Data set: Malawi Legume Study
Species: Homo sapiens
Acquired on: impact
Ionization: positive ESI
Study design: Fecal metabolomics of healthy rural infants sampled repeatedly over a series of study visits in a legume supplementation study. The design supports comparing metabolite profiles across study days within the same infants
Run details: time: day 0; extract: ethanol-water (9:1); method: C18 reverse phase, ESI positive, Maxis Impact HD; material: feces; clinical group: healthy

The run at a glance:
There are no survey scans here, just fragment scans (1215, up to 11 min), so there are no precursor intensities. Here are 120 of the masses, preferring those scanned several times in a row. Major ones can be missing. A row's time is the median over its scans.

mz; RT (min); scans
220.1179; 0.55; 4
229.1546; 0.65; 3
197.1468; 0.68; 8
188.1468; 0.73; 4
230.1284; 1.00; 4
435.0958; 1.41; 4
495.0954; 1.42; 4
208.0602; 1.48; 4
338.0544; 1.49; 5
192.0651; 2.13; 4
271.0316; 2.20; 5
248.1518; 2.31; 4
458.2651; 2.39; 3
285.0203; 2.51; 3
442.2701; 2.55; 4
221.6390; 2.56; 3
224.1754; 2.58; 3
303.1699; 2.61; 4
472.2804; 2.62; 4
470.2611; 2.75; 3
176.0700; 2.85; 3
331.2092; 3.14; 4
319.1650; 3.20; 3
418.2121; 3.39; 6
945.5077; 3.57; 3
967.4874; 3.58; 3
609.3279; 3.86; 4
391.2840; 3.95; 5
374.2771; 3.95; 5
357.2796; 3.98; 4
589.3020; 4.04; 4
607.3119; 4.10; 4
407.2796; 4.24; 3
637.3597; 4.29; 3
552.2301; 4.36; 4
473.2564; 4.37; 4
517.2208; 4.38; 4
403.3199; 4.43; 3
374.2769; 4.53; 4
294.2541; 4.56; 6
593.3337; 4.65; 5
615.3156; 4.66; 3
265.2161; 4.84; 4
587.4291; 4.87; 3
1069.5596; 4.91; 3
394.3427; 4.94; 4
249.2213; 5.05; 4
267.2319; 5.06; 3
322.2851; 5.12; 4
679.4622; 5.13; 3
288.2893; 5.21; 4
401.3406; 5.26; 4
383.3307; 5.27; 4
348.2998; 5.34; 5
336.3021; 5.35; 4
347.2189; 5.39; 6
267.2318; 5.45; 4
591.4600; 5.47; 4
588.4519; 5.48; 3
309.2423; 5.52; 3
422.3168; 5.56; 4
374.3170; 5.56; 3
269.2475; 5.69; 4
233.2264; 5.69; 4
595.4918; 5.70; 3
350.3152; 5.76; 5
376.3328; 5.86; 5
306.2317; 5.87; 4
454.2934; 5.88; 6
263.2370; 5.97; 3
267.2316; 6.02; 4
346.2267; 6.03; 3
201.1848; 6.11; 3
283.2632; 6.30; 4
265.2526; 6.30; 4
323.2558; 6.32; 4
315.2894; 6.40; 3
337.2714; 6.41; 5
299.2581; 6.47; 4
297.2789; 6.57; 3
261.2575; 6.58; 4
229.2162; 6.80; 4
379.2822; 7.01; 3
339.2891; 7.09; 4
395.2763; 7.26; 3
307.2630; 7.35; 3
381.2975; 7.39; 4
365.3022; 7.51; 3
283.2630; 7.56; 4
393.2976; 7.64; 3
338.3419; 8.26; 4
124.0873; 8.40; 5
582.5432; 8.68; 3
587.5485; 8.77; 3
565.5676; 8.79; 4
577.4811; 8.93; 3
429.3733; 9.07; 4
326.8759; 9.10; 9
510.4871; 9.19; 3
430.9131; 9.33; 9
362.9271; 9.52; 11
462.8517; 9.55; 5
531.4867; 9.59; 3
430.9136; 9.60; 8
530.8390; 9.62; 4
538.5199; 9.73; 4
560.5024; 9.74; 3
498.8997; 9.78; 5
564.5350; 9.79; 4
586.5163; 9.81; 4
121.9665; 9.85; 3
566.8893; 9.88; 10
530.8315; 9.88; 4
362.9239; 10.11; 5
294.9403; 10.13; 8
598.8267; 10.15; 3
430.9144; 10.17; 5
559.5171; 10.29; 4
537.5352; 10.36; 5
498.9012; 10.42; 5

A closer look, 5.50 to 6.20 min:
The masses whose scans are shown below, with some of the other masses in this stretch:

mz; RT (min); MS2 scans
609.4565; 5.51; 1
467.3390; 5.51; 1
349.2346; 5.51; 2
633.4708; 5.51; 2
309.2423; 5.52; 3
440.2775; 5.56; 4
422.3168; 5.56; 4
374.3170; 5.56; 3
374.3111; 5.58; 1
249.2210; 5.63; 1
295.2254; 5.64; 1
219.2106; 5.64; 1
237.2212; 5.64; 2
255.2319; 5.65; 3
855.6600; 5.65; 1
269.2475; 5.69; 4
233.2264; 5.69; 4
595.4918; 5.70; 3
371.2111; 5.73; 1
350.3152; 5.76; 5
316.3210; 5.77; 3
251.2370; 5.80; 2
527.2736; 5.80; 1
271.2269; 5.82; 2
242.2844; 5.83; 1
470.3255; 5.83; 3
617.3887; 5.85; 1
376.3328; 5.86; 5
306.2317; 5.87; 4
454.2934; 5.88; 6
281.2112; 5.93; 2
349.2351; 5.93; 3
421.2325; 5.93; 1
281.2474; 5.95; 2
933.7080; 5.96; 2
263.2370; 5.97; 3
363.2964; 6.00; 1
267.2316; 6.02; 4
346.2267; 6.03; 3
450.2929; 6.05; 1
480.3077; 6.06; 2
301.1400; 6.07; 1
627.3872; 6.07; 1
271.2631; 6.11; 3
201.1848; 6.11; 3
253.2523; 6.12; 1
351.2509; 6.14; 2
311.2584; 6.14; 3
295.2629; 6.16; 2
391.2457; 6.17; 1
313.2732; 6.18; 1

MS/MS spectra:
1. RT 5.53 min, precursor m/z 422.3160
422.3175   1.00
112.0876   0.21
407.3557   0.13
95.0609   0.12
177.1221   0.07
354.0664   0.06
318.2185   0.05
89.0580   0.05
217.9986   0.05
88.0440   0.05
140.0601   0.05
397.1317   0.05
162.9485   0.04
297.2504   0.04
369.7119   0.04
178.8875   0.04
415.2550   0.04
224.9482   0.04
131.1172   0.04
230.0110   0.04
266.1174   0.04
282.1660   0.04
Tentative composition C27H40N3O+.

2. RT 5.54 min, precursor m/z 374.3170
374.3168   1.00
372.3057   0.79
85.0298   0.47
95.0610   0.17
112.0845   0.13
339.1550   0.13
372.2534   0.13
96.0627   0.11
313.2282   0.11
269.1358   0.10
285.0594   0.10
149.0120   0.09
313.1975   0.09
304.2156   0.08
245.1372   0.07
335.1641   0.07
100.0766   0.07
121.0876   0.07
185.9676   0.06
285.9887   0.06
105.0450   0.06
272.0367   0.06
Fragments with one fitting formula: 105.0450 C6H5N2+, 95.0610 C5H7N2+. No confident formula. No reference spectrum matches.

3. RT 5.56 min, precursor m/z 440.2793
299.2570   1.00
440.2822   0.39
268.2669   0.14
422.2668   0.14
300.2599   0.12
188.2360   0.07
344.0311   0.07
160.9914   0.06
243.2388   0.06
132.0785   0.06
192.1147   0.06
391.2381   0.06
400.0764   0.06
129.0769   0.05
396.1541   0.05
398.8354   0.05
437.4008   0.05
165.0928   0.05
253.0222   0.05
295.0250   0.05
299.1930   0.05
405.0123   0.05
Tentative composition C27H38NO4+.

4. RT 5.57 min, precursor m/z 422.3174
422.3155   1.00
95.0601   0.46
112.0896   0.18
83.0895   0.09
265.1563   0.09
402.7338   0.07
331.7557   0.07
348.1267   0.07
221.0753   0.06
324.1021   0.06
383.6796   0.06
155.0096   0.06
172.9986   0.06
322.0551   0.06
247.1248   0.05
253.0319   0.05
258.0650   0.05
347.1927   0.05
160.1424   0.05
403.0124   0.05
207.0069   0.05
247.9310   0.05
Fragments with one fitting formula: 95.0601 C5H7N2+. No confident formula. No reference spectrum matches.

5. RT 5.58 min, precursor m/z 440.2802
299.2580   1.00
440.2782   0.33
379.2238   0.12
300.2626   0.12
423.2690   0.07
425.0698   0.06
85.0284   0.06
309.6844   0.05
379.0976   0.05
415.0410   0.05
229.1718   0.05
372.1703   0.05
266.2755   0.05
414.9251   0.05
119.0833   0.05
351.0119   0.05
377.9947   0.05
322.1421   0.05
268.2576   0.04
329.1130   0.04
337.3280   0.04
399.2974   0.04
Tentative composition C27H38NO4+. This scan alone may not settle the call.

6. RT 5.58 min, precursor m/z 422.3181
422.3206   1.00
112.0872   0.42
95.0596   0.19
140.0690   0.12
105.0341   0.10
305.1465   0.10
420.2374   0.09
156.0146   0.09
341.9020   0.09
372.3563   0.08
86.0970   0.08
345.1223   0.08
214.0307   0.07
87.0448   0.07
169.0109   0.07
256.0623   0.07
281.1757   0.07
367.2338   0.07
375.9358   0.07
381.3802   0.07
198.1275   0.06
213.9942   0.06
Fragments with one fitting formula: 112.0872 C5H10N3+, 86.0970 C5H12N+. No confident formula. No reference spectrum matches.

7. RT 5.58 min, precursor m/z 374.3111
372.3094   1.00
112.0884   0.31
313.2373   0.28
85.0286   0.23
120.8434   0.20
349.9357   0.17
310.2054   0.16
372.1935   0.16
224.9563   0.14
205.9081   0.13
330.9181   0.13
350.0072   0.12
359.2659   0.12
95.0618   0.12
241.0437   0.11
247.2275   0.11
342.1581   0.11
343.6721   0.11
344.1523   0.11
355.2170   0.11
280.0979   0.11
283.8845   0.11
Fragments with one fitting formula: 85.0286 C4H5O2+. No confident formula. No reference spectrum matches.

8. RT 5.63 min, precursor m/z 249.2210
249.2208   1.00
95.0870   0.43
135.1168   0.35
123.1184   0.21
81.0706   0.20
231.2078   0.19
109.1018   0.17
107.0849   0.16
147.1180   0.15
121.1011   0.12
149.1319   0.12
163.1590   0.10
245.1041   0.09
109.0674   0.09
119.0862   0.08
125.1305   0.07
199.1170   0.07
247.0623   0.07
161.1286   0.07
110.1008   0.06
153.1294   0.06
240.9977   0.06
Likely formula C17H28O ([M+H]+, ion C17H29O+).

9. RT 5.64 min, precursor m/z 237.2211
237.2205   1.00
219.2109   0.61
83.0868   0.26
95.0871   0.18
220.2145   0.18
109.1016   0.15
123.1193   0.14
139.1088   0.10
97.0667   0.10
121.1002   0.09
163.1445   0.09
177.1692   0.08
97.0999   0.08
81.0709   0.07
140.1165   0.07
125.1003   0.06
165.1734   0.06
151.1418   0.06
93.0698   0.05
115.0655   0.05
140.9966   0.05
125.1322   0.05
The ion is C16H29O+.

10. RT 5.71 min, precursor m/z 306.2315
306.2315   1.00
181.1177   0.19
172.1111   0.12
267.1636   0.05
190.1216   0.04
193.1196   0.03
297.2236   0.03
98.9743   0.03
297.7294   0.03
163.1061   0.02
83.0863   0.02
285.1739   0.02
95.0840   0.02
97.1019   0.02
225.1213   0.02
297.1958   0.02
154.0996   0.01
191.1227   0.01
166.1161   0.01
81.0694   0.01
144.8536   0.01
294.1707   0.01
Fragments with one fitting formula: 81.0694 C6H9+. No confident formula. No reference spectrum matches.

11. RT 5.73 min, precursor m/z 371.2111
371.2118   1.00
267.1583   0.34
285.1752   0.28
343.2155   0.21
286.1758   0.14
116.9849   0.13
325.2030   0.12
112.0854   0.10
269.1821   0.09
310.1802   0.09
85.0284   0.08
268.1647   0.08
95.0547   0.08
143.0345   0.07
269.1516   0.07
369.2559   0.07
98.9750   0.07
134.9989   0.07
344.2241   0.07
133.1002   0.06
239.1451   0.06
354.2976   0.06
Neutral losses: CO to 343.2155. Fragments with one fitting formula: 85.0284 C4H5O2+. No confident formula. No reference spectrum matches.

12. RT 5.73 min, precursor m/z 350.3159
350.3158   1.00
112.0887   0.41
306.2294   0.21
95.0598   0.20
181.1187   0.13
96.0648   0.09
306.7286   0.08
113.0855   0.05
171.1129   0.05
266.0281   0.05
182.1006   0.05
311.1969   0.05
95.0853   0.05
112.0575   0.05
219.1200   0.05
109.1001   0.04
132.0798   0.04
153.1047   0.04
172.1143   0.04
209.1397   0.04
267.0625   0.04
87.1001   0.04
Tentatively histamine-C16:0, CCCCCCCCCCCCCCCC(=O)NCCc1ncc[nH]1 or a related isomer (C21H39N3O, [M+H]+).

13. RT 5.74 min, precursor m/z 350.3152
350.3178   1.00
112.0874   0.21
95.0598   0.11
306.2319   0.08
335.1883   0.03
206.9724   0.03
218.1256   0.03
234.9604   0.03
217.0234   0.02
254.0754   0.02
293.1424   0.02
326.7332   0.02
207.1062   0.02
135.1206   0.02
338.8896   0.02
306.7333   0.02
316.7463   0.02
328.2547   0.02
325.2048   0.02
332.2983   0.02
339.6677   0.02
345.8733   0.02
Likely formula C21H39N3O ([M+H]+, ion C21H40N3O+). This scan alone may not settle the call. Estimated probability 0.88.
Assigned peaks:
  350.3178 = C21H40N3O+ precursor
  112.0874 = C5H10N3+
  95.0598 = C5H7N2+

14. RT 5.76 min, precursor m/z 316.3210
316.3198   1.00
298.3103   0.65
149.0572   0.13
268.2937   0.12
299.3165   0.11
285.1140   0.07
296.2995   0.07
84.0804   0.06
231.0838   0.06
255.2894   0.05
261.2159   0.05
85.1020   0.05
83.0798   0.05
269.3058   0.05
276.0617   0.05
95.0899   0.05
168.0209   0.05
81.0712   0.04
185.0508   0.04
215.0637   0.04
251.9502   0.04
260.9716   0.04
Likely formula C19H41NO2 ([M+H]+, ion C19H42NO2+). Estimated probability 0.81.
Assigned peaks:
  316.3198 = C19H42NO2+ precursor
  298.3103 = C19H40NO+ loss of H2O
  85.1020 = C6H13+
  84.0804 = C5H10N+
Ranked candidates:
  7% Isopropyl palmitate, CCCCCCCCCCCCCCCC(=O)OC(C)C as [M+NH4]+
  3% 2-(methylamino)octadecane-1,3-diol, CCCCCCCCCCCCCCCC(O)C(CO)NC as [M+H]+
  3% 2-(methylamino)octadecane-3,5-diol, CCCCCCCCCCCCCC(O)CC(O)C(C)NC as [M+H]+
  87% other

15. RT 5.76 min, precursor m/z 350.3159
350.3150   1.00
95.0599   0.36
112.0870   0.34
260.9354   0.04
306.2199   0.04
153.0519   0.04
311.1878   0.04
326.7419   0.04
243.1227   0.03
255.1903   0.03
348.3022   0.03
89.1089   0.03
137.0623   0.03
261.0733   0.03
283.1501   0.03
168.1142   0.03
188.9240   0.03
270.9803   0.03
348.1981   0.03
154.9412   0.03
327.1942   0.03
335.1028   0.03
Tentative composition C21H40N3O+. Estimated probability 0.65. Class: Fatty Acyls.
Assigned peaks:
  350.3150 = C21H40N3O+ precursor
  112.0870 = C5H10N3+
  95.0599 = C5H7N2+

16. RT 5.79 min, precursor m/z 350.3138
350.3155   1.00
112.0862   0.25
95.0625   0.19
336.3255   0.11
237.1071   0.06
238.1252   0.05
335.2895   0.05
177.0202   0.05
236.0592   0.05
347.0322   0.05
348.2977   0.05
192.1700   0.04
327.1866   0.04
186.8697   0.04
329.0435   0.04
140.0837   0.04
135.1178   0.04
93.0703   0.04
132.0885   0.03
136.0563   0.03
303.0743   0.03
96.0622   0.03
Fragments with one fitting formula: 112.0862 C5H10N3+, 93.0703 C7H9+. No confident formula. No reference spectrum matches.

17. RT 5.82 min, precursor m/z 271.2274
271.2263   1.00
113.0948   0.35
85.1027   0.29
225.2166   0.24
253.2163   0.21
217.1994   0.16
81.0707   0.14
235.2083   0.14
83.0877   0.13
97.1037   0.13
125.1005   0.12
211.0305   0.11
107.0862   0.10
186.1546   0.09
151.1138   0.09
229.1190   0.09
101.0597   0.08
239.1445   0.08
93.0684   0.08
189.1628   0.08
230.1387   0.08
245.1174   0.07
Tentative composition C16H31O3+.

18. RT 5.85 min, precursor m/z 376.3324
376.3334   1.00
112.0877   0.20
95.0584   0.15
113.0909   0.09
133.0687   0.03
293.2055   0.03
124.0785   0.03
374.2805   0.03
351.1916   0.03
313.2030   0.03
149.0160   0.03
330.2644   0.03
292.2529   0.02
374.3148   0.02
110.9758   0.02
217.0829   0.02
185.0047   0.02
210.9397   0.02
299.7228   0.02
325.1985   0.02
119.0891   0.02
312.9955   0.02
Likely histamine-C18:1, CCCCCCCCC=CCCCCCCCC(=O)NCCc1ncc[nH]1 or a close isomer (C23H41N3O, [M+H]+).

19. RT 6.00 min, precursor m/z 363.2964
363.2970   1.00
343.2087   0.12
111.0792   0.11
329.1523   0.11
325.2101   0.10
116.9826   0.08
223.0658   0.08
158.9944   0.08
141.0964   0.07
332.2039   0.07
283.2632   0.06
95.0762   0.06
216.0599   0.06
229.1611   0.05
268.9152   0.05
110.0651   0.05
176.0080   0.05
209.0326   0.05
Tentative composition C20H40N2NaO2+. This ion alone may not settle the call.

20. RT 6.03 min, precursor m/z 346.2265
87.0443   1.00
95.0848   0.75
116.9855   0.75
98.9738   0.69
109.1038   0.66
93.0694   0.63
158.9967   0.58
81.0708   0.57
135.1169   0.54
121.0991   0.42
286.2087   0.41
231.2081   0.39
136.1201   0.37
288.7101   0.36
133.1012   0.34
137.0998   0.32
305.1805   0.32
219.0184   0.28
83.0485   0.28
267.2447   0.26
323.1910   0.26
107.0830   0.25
Fragments with one fitting formula: 135.1169 C10H15+, 133.1012 C10H13+, 93.0694 C7H9+, 87.0443 C4H7O2+. No confident formula. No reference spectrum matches.

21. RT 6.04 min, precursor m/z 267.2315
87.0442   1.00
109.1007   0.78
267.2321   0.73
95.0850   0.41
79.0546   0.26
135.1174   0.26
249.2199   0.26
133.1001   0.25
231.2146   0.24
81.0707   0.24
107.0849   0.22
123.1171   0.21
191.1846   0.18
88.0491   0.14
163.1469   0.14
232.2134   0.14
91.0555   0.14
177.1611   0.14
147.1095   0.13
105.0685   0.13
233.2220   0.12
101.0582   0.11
The ion is C17H31O2+. This scan alone may not settle the call. Estimated probability 0.97.
Assigned peaks:
  267.2321 = C17H31O2+ precursor
  135.1174 = C10H15+ loss of C7H16O2
  133.1001 = C10H13+
  123.1171 = C9H15+ loss of C8H16O2
  109.1007 = C8H13+ loss of C9H18O2
  107.0849 = C8H11+ loss of C9H20O2
  95.0850 = C7H11+ loss of C10H20O2
  87.0442 = C4H7O2+ loss of C13H24
  81.0707 = C6H9+ loss of C11H22O2
  79.0546 = C6H7+ loss of C11H24O2
Ranked candidates for C17H30O2 [M+H]+:
  22% Hydroprene, CCOC(=O)C=C(C)C=CCC(C)CCCC(C)C
  3% 3,8,13-trimethyltetradeca-2,4-dienoic acid, CC(C=CCCC(C)CCCCC(C)C)=CC(=O)O
  75% other

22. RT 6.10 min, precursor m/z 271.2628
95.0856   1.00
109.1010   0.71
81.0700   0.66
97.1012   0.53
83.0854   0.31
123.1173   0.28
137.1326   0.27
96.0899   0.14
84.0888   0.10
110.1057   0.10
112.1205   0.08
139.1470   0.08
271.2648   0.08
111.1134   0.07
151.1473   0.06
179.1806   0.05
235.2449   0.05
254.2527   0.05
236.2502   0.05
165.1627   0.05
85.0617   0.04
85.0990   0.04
The ion is C17H35O2+. Estimated probability 1.00.
Assigned peaks:
  271.2648 = C17H35O2+ precursor
  137.1326 = C10H17+
  123.1173 = C9H15+
  109.1010 = C8H13+
  97.1012 = C7H13+ loss of C10H22O2
  95.0856 = C7H11+
  83.0854 = C6H11+ loss of C11H24O2
  81.0700 = C6H9+

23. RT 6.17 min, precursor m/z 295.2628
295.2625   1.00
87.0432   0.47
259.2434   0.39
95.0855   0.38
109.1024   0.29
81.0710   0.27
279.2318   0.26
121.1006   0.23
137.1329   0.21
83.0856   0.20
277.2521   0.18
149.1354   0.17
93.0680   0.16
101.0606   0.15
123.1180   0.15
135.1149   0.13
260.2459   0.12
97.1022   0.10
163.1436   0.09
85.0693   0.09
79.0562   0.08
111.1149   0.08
Tentative composition C19H35O2+. This scan alone may not settle the call.

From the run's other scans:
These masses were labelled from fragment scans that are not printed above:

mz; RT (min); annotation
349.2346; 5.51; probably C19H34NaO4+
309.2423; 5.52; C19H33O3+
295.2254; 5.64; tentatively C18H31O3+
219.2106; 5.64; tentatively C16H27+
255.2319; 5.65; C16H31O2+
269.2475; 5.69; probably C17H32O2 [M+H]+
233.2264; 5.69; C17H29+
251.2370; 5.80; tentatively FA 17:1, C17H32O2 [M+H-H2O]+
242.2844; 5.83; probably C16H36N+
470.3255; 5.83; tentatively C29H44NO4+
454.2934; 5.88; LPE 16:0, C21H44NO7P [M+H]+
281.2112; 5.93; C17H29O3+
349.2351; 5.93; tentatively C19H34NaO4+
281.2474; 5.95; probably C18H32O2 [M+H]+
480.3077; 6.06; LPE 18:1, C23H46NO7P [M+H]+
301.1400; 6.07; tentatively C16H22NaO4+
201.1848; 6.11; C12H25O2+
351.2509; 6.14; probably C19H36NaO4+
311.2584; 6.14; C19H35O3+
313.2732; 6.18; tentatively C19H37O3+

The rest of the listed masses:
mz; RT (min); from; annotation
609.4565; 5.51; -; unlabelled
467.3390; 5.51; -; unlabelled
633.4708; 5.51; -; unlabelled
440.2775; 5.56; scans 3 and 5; tentatively C27H38NO4+
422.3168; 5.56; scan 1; tentatively C27H40N3O+
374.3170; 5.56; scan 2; unlabelled
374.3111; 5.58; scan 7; unlabelled
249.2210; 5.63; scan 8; probably C17H28O [M+H]+
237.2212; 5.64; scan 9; probably C16H29O+
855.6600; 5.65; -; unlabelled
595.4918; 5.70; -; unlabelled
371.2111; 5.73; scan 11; unlabelled
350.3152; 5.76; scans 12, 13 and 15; tentatively histamine-C16:0 or an isomer, C21H39N3O [M+H]+
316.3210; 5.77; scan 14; probably C19H41NO2 [M+H]+
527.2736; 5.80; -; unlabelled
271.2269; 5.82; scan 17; tentatively C16H31O3+
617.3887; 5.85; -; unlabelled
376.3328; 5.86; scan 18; likely histamine-C18:1 or an isomer, C23H41N3O [M+H]+
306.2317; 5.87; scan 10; unlabelled
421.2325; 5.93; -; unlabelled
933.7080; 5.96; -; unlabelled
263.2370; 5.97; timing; probably [M+H-H2O]+ of the molecule that gives 281.2474 (C18H32O2)
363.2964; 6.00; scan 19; tentatively C20H40N2NaO2+
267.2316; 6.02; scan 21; probably C17H31O2+
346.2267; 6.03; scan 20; unlabelled
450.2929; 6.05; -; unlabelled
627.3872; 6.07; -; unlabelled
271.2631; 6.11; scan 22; C17H35O2+
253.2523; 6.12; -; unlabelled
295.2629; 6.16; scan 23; tentatively C19H35O2+
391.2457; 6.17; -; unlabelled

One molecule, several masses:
- At 5.95 min, 2 masses probably come from one molecule, C18H32O2: 281.2474 [M+H]+ and 263.2370 [M+H-H2O]+.